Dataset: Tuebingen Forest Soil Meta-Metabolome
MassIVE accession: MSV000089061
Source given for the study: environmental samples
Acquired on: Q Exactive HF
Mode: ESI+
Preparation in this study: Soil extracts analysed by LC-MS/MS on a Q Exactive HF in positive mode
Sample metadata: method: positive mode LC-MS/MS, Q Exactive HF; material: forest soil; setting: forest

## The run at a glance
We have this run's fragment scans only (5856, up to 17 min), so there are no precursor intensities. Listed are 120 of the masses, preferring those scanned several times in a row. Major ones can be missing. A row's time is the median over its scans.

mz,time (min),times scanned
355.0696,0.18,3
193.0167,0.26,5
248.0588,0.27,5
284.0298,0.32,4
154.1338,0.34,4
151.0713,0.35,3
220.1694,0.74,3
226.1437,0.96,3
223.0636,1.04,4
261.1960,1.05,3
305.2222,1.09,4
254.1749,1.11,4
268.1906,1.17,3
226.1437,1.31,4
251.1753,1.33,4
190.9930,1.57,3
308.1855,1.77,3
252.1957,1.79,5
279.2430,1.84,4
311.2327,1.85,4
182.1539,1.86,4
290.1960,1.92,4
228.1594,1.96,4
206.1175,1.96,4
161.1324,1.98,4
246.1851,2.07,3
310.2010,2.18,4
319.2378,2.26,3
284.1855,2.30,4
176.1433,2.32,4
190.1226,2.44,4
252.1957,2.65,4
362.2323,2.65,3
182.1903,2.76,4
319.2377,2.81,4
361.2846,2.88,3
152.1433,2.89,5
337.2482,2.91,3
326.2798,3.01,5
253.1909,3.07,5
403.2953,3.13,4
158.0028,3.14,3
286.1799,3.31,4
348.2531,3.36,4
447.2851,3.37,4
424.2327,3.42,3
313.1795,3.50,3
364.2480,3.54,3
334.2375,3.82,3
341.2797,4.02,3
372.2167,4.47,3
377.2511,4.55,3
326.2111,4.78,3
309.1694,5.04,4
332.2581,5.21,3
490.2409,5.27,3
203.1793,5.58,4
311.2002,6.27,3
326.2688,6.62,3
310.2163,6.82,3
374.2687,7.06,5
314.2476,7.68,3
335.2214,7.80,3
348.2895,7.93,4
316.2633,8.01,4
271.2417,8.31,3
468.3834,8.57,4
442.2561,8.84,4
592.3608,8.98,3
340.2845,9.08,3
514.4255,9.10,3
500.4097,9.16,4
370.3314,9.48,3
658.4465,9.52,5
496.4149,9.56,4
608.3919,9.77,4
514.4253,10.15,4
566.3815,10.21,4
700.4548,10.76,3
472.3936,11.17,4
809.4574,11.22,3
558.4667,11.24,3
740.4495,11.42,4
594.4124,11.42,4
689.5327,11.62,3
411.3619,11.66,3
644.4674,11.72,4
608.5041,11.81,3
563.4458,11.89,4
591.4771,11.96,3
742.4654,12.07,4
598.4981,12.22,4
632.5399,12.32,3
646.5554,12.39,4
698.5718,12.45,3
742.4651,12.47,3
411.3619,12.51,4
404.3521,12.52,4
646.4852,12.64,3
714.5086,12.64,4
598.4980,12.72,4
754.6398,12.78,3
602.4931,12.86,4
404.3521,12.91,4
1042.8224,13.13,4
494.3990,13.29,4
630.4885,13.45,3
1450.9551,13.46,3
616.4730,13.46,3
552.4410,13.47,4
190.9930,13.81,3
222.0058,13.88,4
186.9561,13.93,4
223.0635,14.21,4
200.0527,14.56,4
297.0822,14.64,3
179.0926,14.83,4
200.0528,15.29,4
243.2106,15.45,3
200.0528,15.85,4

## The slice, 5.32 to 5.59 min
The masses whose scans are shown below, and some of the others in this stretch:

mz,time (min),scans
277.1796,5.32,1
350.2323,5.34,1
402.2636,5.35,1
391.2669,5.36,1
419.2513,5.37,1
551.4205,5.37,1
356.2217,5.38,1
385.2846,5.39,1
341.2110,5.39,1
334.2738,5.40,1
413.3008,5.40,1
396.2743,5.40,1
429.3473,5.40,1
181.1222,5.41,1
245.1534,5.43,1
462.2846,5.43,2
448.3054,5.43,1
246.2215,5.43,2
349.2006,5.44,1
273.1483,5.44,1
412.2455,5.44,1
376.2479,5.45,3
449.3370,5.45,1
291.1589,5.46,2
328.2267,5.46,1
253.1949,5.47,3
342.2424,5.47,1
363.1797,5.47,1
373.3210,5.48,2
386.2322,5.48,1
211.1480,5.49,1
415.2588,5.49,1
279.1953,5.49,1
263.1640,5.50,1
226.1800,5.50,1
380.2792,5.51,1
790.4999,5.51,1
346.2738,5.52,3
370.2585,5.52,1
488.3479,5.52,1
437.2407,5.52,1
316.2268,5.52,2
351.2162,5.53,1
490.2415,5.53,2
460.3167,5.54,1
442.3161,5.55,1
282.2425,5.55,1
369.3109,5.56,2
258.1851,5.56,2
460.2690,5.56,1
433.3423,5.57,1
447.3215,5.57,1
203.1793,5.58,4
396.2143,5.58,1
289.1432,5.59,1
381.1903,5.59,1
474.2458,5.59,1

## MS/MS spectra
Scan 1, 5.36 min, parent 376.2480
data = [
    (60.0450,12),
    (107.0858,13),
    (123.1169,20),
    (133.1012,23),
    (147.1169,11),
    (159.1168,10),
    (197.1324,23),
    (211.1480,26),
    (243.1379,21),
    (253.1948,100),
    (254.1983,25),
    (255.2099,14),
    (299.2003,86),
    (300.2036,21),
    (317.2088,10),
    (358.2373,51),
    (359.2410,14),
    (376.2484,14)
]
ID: Composition C22H34NO4+; not identified further. Estimated probability 1.00. Class: Prenol lipids.
Peak assignments: 107.0858 C8H11+; 197.1324 C15H17+; 211.1480 C16H19+; 243.1379 C16H19O2+; 253.1948 C19H25+; 299.2003 C20H27O2+ (C2H7NO2 lost); 358.2373 C22H32NO3+ (H2O lost); 376.2484 C22H34NO4+ (precursor)

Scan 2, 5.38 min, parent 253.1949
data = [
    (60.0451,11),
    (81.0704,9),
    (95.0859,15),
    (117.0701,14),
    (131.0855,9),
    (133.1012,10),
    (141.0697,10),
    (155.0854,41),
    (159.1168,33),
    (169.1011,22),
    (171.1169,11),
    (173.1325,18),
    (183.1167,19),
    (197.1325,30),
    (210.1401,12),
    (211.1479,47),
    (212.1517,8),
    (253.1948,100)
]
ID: Composition C19H25+; not identified further. Estimated probability 1.00.
Peak assignments: 81.0704 C6H9+; 95.0859 C7H11+; 117.0701 C9H9+; 141.0697 C11H9+; 155.0854 C12H11+ (C7H14 lost); 169.1011 C13H13+ (C6H12 lost); 183.1167 C14H15+ (C5H10 lost); 197.1325 C15H17+ (C4H8 lost); 210.1401 C16H18+•; 211.1479 C16H19+ (C3H6 lost); 253.1948 C19H25+ (precursor)

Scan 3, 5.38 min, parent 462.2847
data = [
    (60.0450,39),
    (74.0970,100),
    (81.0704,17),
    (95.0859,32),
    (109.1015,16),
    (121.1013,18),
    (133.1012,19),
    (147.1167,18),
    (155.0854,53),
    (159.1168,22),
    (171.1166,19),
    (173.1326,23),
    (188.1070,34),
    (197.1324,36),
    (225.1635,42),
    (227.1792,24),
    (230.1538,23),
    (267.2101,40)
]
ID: Likely formula C26H39NO6 ([M+H]+, ion C26H40NO6+). Estimated probability 0.79.
Peak assignments: 60.0450 C2H6NO+; 74.0970 C4H12N+; 81.0704 C6H9+; 95.0859 C7H11+; 109.1015 C8H13+; 155.0854 C12H11+; 188.1070 C12H14NO+; 197.1324 C15H17+; 225.1635 C17H21+; 227.1792 C17H23+; 230.1538 C15H20NO+; 267.2101 C20H27+

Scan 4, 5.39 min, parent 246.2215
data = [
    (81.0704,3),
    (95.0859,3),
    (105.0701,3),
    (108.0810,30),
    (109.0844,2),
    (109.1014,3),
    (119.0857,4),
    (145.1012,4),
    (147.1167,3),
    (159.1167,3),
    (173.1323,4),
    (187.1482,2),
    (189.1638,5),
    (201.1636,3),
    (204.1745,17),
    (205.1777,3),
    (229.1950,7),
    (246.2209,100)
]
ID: Composition C17H28N+; not identified further. Estimated probability 0.99.
Peak assignments: 81.0704 C6H9+; 95.0859 C7H11+; 105.0701 C8H9+; 108.0810 C7H10N+; 109.1014 C8H13+; 119.0857 C9H11+; 187.1482 C14H19+ (C3H9N lost); 189.1638 C14H21+ (C3H7N lost); 201.1636 C15H21+ (C2H7N lost); 204.1745 C14H22N+ (C3H6 lost); 229.1950 C17H25+ (NH3 lost); 246.2209 C17H28N+ (precursor)

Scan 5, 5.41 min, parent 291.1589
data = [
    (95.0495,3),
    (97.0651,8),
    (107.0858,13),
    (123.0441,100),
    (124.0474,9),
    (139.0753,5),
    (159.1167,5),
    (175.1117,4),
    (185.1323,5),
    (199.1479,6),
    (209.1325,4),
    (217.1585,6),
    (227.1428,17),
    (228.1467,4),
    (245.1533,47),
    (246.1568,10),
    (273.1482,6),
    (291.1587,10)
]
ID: Likely formula C17H22O4 ([M+H]+, ion C17H23O4+). Estimated probability 0.97.
Structure candidates for C17H22O4 [M+H]+, most likely first: CC1(C(=O)O)CCCC2(C)C3CCC(=O)C=C3C(=O)CC12 11%; not listed 89%
Peak assignments: 97.0651 C6H9O+; 107.0858 C8H11+; 123.0441 C7H7O2+; 139.0753 C8H11O2+; 175.1117 C12H15O+; 199.1479 C15H19+ (C2H4O4 lost); 209.1325 C16H17+; 217.1585 C15H21O+ (C2H2O3 lost); 227.1428 C16H19O+ (CH2O2 + H2O lost); 245.1533 C16H21O2+ (CH2O2 lost); 273.1482 C17H21O3+ (H2O lost); 291.1587 C17H23O4+ (precursor)

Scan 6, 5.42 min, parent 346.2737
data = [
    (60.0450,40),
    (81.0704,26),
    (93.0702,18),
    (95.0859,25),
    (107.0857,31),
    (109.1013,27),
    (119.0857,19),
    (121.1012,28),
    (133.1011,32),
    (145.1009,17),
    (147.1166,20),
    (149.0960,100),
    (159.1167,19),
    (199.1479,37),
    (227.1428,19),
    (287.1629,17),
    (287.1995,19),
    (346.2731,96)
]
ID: Composition C22H36NO2+; not identified further. Estimated probability 0.99.
Peak assignments: 60.0450 C2H6NO+; 81.0704 C6H9+; 93.0702 C7H9+; 95.0859 C7H11+; 107.0857 C8H11+; 109.1013 C8H13+; 119.0857 C9H11+; 149.0960 C10H13O+; 199.1479 C15H19+; 346.2731 C22H36NO2+ (precursor)

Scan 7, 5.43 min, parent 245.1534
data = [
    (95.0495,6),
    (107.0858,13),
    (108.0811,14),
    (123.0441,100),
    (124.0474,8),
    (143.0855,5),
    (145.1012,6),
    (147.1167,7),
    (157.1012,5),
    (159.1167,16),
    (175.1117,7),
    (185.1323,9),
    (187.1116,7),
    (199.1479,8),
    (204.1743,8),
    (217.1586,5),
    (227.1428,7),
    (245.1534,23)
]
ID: Composition C16H21O2+; not identified further. Estimated probability 0.99.
Peak assignments: 95.0495 C6H7O+; 107.0858 C8H11+; 123.0441 C7H7O2+; 143.0855 C11H11+; 175.1117 C12H15O+ (C4H6O lost); 187.1116 C13H15O+ (C3H6O lost); 199.1479 C15H19+ (CH2O2 lost); 217.1586 C15H21O+ (CO lost); 227.1428 C16H19O+ (H2O lost); 245.1534 C16H21O2+ (precursor)

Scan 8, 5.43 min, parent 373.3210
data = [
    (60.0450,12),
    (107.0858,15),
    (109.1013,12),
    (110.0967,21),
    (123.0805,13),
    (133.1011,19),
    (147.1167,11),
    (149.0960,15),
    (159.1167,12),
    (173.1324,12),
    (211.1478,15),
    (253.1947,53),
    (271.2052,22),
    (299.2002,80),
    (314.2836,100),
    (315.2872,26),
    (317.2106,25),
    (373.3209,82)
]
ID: Likely formula C24H40N2O ([M+H]+, ion C24H41N2O+). This scan alone may not settle the call. Estimated probability 0.73.
Peak assignments: 60.0450 C2H6NO+; 107.0858 C8H11+; 109.1013 C8H13+; 110.0967 C7H12N+; 123.0805 C8H11O+; 149.0960 C10H13O+; 271.2052 C19H27O+; 314.2836 C22H36N+ (C2H5NO lost); 373.3209 C24H41N2O+ (precursor)

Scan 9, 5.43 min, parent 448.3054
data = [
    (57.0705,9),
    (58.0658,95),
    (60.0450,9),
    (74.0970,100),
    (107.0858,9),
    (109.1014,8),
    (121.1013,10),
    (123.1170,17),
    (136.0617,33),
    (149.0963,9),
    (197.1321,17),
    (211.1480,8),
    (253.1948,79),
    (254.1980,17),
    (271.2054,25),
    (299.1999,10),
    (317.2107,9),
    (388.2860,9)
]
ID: Composition C26H42NO5+; not identified further. Estimated probability 0.98. Class: Prenol lipids.
Peak assignments: 57.0705 C4H9+; 107.0858 C8H11+; 109.1014 C8H13+; 149.0963 C10H13O+; 197.1321 C15H17+; 211.1480 C16H19+; 253.1948 C19H25+; 271.2054 C19H27O+; 299.1999 C20H27O2+; 317.2107 C20H29O3+; 388.2860 C24H38NO3+ (C2H4O2 lost)

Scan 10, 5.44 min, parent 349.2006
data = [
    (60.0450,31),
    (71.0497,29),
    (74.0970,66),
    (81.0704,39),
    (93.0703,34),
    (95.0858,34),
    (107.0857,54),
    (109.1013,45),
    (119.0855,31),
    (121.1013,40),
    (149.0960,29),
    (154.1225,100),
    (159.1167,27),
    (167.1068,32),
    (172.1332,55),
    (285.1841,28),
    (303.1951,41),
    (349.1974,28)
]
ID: Likely formula C20H28O5 ([M+H]+, ion C20H29O5+). Estimated probability 0.87.
Peak assignments: 71.0497 C4H7O+; 81.0704 C6H9+; 93.0703 C7H9+; 95.0858 C7H11+; 107.0857 C8H11+; 109.1013 C8H13+; 119.0855 C9H11+; 149.0960 C10H13O+; 167.1068 C10H15O2+; 303.1951 C19H27O3+ (CH2O2 lost); 349.1974 C20H29O5+ (precursor)

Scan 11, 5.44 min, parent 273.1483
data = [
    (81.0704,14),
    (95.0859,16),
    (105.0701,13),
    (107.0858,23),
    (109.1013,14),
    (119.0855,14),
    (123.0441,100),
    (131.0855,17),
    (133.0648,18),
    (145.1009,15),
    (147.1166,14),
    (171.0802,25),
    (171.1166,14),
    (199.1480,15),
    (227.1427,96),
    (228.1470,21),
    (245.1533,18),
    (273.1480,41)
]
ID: Appears at about the same time as scan 5, and the two masses fit one molecule, C17H22O4, as [M+H]+ there and [M+H-H2O]+ here. That would make the ion C17H21O3+.
Peak assignments: 81.0704 C6H9+; 95.0859 C7H11+; 105.0701 C8H9+; 107.0858 C8H11+; 109.1013 C8H13+; 119.0855 C9H11+; 123.0441 C7H7O2+; 133.0648 C9H9O+; 171.0802 C12H11O+; 199.1480 C15H19+ (C2H2O3 lost); 227.1427 C16H19O+ (CH2O2 lost); 245.1533 C16H21O2+ (CO lost); 273.1480 C17H21O3+ (precursor)

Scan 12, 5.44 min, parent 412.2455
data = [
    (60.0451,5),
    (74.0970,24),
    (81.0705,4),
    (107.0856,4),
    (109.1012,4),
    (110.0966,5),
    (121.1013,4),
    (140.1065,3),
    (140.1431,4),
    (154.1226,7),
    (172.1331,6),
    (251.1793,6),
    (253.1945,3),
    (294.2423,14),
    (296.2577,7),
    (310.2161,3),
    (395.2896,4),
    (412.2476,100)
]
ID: Composition C23H35NNaO4+; not identified further. This ion alone may not settle the call. Estimated probability 0.98.
Peak assignments: 60.0451 C2H6NO+; 74.0970 C4H12N+; 81.0705 C6H9+; 107.0856 C8H11+; 109.1012 C8H13+; 110.0966 C7H12N+; 140.1065 C8H14NO+; 140.1431 C9H18N+; 154.1226 C9H16NO+; 172.1331 C9H18NO2+; 251.1793 C19H23+; 253.1945 C19H25+; 294.2423 C18H32NO2+; 310.2161 C21H28NO+; 412.2476 C23H35NNaO4+ (precursor)

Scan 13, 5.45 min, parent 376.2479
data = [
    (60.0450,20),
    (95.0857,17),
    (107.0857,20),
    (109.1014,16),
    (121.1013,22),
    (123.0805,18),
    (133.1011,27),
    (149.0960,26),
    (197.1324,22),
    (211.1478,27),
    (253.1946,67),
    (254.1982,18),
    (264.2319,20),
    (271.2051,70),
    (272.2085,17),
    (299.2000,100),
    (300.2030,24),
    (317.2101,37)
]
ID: Composition C22H34NO4+; not identified further. Estimated probability 1.00. Class: Prenol lipids.
Peak assignments: 95.0857 C7H11+; 107.0857 C8H11+; 109.1014 C8H13+; 123.0805 C8H11O+; 149.0960 C10H13O+; 197.1324 C15H17+; 211.1478 C16H19+; 253.1946 C19H25+; 264.2319 C17H30NO+; 271.2051 C19H27O+; 299.2000 C20H27O2+ (C2H7NO2 lost)

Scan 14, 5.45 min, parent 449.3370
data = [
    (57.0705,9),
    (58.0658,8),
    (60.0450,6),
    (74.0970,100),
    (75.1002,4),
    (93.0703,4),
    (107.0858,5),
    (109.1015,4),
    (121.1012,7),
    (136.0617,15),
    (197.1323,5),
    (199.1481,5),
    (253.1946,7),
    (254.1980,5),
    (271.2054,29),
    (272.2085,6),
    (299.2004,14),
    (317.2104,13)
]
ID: Fragments with one fitting formula: 136.0617 C5H6N5+, 74.0970 C4H12N+. Formula candidates: C26H45N2O4+, score 0.42. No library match.

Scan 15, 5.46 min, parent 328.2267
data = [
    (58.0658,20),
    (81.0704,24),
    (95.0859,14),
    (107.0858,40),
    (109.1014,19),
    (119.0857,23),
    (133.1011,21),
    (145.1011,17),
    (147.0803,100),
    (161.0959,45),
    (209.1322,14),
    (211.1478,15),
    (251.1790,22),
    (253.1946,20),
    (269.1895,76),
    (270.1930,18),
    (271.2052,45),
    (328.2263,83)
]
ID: Composition C21H30NO2+; not identified further. This ion alone may not settle the call. Estimated probability 0.96.
Peak assignments: 58.0658 C3H8N+; 81.0704 C6H9+; 95.0859 C7H11+; 107.0858 C8H11+; 109.1014 C8H13+; 119.0857 C9H11+; 147.0803 C10H11O+; 161.0959 C11H13O+; 209.1322 C16H17+; 211.1478 C16H19+; 251.1790 C19H23+ (C2H7NO2 lost); 253.1946 C19H25+ (C2H5NO2 lost); 269.1895 C19H25O+ (C2H5NO lost); 271.2052 C19H27O+ (C2H3NO lost); 328.2263 C21H30NO2+ (precursor)

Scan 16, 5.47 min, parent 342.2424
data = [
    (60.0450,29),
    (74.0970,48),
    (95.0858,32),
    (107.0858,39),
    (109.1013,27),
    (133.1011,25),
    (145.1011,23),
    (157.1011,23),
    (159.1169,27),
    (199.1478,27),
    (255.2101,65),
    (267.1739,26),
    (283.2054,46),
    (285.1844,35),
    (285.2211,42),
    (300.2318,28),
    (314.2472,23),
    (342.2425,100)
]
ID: Composition C22H32NO2+; not identified further. Estimated probability 0.97.
Peak assignments: 60.0450 C2H6NO+; 74.0970 C4H12N+; 95.0858 C7H11+; 107.0858 C8H11+; 109.1013 C8H13+; 199.1478 C15H19+; 255.2101 C19H27+ (C3H5NO2 lost); 267.1739 C19H23O+ (C3H9NO lost); 283.2054 C20H27O+ (C2H5NO lost); 285.1844 C19H25O2+ (C3H7N lost); 285.2211 C20H29O+ (C2H3NO lost); 300.2318 C20H30NO+ (C2H2O lost); 314.2472 C21H32NO+ (CO lost); 342.2425 C22H32NO2+ (precursor)

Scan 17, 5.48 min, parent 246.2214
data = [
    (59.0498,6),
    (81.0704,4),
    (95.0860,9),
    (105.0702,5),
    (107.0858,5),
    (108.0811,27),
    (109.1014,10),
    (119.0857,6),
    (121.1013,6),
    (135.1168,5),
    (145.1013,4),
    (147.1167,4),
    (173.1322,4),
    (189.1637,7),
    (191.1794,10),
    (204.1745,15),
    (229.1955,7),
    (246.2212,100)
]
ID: Composition C17H28N+; not identified further. Estimated probability 0.99.
Peak assignments: 81.0704 C6H9+; 95.0860 C7H11+; 105.0702 C8H9+; 107.0858 C8H11+; 108.0811 C7H10N+; 109.1014 C8H13+; 119.0857 C9H11+; 189.1637 C14H21+ (C3H7N lost); 191.1794 C14H23+ (C3H5N lost); 204.1745 C14H22N+ (C3H6 lost); 229.1955 C17H25+ (NH3 lost); 246.2212 C17H28N+ (precursor)

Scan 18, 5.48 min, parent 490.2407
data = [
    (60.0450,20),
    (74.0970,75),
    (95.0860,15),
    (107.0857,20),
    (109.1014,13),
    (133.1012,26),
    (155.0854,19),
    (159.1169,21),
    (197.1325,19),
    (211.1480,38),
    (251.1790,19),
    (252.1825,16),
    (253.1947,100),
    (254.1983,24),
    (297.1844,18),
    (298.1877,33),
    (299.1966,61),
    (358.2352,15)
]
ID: Fragments with one fitting formula: 155.0854 C12H11+, 109.1014 C8H13+, 107.0857 C8H11+, 95.0860 C7H11+. No confident formula. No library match.

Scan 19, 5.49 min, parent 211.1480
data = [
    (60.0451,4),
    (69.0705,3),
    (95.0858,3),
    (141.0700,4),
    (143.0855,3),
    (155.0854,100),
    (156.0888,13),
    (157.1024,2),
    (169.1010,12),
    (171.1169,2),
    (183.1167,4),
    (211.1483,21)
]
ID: Composition C16H19+; not identified further. Estimated probability 0.99.
Peak assignments: 155.0854 C12H11+ (C4H8 lost); 169.1010 C13H13+ (C3H6 lost); 211.1483 C16H19+ (precursor)

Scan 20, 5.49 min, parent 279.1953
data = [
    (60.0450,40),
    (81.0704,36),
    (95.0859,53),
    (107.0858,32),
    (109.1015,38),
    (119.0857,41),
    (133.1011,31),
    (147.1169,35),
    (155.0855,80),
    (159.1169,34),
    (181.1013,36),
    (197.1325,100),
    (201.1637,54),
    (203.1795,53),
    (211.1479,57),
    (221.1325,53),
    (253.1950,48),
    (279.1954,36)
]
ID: Composition C17H27O3+; not identified further. Estimated probability 0.96.
Peak assignments: 81.0704 C6H9+; 95.0859 C7H11+; 107.0858 C8H11+; 109.1015 C8H13+; 119.0857 C9H11+; 181.1013 C14H13+; 197.1325 C15H17+; 201.1637 C15H21+ (C2H6O3 lost); 203.1795 C15H23+ (C2H4O3 lost); 211.1479 C16H19+; 279.1954 C17H27O3+ (precursor)

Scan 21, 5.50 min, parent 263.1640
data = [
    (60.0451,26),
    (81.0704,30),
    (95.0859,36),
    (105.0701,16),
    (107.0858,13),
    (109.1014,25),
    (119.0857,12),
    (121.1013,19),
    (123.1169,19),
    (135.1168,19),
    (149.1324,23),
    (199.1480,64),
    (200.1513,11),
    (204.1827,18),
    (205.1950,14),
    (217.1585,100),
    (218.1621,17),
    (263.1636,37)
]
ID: Composition C16H23O3+; not identified further. Estimated probability 1.00.
Peak assignments: 81.0704 C6H9+; 95.0859 C7H11+; 105.0701 C8H9+; 107.0858 C8H11+; 109.1014 C8H13+; 119.0857 C9H11+; 199.1480 C15H19+ (CH2O2 + H2O lost); 217.1585 C15H21O+ (CH2O2 lost); 263.1636 C16H23O3+ (precursor)

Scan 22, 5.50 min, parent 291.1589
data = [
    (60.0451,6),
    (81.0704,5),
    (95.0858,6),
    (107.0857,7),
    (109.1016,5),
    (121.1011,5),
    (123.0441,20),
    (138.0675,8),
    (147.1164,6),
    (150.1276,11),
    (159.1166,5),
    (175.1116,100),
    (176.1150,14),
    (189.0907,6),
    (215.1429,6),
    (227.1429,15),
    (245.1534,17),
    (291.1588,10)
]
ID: Likely formula C17H22O4 ([M+H]+, ion C17H23O4+). Estimated probability 0.88.
Peak assignments: 81.0704 C6H9+; 95.0858 C7H11+; 107.0857 C8H11+; 109.1016 C8H13+; 123.0441 C7H7O2+; 175.1116 C12H15O+; 189.0907 C12H13O2+; 215.1429 C15H19O+ (C2H4O3 lost); 227.1429 C16H19O+ (CH2O2 + H2O lost); 245.1534 C16H21O2+ (CH2O2 lost); 291.1588 C17H23O4+ (precursor)

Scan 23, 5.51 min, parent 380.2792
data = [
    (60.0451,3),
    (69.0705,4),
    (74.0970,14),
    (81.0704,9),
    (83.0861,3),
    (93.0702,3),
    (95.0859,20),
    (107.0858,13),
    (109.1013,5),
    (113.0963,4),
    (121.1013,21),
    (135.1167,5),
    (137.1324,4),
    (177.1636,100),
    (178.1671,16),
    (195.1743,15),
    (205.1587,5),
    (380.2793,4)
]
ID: Composition C22H38NO4+; not identified further. Estimated probability 1.00.
Peak assignments: 81.0704 C6H9+; 95.0859 C7H11+; 107.0858 C8H11+; 109.1013 C8H13+; 137.1324 C10H17+; 177.1636 C13H21+; 195.1743 C13H23O+; 205.1587 C14H21O+; 380.2793 C22H38NO4+ (precursor)

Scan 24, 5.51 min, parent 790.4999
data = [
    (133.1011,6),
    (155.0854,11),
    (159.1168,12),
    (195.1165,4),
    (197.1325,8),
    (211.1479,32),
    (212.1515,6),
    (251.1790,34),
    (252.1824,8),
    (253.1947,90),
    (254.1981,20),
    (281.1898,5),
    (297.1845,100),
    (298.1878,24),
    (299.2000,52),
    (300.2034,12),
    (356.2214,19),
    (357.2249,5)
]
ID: Fragments with one fitting formula: 155.0854 C12H11+. No confident formula. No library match.

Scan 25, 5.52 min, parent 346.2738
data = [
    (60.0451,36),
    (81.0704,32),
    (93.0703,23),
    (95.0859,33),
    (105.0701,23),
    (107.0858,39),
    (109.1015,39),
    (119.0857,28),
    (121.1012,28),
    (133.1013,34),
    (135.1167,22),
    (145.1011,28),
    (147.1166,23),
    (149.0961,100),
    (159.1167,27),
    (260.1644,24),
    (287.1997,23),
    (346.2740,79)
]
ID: Composition C22H36NO2+; not identified further. Estimated probability 0.99.
Peak assignments: 60.0451 C2H6NO+; 81.0704 C6H9+; 93.0703 C7H9+; 95.0859 C7H11+; 105.0701 C8H9+; 107.0858 C8H11+; 109.1015 C8H13+; 119.0857 C9H11+; 149.0961 C10H13O+; 260.1644 C16H22NO2+ (C6H14 lost); 346.2740 C22H36NO2+ (precursor)

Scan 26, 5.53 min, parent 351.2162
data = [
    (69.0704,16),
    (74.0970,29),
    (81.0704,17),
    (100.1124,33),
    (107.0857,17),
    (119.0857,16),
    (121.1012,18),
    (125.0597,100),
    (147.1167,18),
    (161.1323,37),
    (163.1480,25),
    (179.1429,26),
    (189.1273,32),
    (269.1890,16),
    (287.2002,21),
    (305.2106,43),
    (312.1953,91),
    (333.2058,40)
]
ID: Likely formula C20H30O5 ([M+H]+, ion C20H31O5+). Estimated probability 0.90.
Peak assignments: 69.0704 C5H9+; 81.0704 C6H9+; 107.0857 C8H11+; 119.0857 C9H11+; 125.0597 C7H9O2+; 163.1480 C12H19+; 179.1429 C12H19O+; 189.1273 C13H17O+; 287.2002 C19H27O2+ (CH2O2 + H2O lost); 305.2106 C19H29O3+ (CH2O2 lost); 333.2058 C20H29O4+ (H2O lost)

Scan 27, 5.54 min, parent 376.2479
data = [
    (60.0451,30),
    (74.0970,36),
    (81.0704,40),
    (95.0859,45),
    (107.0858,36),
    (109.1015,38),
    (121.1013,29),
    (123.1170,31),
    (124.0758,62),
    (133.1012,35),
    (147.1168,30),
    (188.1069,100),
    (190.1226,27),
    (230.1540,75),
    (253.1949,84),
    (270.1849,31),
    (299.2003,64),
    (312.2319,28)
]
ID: Composition C22H34NO4+; not identified further. Estimated probability 1.00.
Peak assignments: 81.0704 C6H9+; 95.0859 C7H11+; 107.0858 C8H11+; 109.1015 C8H13+; 188.1069 C12H14NO+; 190.1226 C12H16NO+; 230.1540 C15H20NO+; 253.1949 C19H25+; 270.1849 C18H24NO+; 299.2003 C20H27O2+ (C2H7NO2 lost); 312.2319 C21H30NO+ (CH2O2 + H2O lost)

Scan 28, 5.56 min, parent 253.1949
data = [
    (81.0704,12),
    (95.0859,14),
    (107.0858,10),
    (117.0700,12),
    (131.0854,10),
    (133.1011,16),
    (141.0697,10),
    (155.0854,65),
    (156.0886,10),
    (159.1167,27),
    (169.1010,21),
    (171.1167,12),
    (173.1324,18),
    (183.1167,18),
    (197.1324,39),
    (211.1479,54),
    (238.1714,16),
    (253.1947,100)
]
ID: Composition C19H25+; not identified further. Estimated probability 1.00.
Peak assignments: 81.0704 C6H9+; 95.0859 C7H11+; 107.0858 C8H11+; 117.0700 C9H9+; 141.0697 C11H9+; 155.0854 C12H11+ (C7H14 lost); 169.1010 C13H13+ (C6H12 lost); 183.1167 C14H15+ (C5H10 lost); 197.1324 C15H17+ (C4H8 lost); 211.1479 C16H19+ (C3H6 lost); 238.1714 C18H22+•; 253.1947 C19H25+ (precursor)

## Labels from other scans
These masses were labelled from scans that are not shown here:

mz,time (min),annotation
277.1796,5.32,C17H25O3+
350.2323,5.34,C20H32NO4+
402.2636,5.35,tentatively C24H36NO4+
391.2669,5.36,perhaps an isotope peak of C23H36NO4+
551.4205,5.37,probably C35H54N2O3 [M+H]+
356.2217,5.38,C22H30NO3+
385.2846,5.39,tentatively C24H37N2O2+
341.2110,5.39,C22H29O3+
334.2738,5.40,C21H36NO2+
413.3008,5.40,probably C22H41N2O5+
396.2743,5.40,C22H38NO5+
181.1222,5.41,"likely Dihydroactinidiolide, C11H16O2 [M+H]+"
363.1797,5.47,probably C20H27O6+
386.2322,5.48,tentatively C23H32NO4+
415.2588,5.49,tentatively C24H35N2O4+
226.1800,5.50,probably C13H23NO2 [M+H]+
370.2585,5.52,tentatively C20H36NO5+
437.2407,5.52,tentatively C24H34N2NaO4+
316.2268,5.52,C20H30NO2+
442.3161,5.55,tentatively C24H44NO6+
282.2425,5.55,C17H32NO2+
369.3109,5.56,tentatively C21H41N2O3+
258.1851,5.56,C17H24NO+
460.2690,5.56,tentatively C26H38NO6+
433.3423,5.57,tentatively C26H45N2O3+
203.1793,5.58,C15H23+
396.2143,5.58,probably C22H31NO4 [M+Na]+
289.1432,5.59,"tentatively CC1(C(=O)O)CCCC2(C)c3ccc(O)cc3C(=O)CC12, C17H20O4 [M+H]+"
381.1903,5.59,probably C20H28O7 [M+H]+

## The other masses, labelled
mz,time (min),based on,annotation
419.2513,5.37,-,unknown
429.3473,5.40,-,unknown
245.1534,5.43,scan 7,C16H21O2+
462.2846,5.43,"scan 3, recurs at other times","probably C26H39NO6 [M+H]+ (perhaps background, or a peak's tail)"
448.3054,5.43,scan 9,C26H42NO5+
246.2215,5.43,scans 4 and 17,C17H28N+
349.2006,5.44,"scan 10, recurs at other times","probably C20H28O5 [M+H]+ (perhaps background, or a peak's tail)"
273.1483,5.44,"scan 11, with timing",probably [M+H-H2O]+ of the molecule that gives 291.1589 (C17H22O4)
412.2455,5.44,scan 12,probably C23H35NNaO4+
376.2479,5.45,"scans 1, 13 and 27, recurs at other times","C22H34NO4+ (perhaps background, or a peak's tail)"
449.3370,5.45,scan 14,unknown
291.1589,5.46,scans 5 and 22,probably C17H22O4 [M+H]+
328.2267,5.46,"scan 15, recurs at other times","probably C21H30NO2+ (perhaps background, or a peak's tail)"
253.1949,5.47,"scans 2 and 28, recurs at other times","C19H25+ (perhaps background, or a peak's tail)"
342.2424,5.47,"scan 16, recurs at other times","C22H32NO2+ (perhaps background, or a peak's tail)"
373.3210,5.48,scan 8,probably C24H40N2O [M+H]+
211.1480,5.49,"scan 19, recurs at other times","C16H19+ (perhaps background, or a peak's tail)"
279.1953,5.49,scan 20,C17H27O3+
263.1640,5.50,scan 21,C16H23O3+
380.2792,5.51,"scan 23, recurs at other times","C22H38NO4+ (perhaps background, or a peak's tail)"
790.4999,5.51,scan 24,unknown
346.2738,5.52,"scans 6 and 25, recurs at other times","C22H36NO2+ (perhaps background, or a peak's tail)"
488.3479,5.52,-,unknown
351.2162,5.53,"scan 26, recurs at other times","probably C20H30O5 [M+H]+ (perhaps background, or a peak's tail)"
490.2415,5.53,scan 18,unknown
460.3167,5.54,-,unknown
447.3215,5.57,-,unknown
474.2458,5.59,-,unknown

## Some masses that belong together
- At 5.46 min, 2 masses probably come from one molecule, C17H22O4: 291.1589 [M+H]+ and 273.1483 [M+H-H2O]+.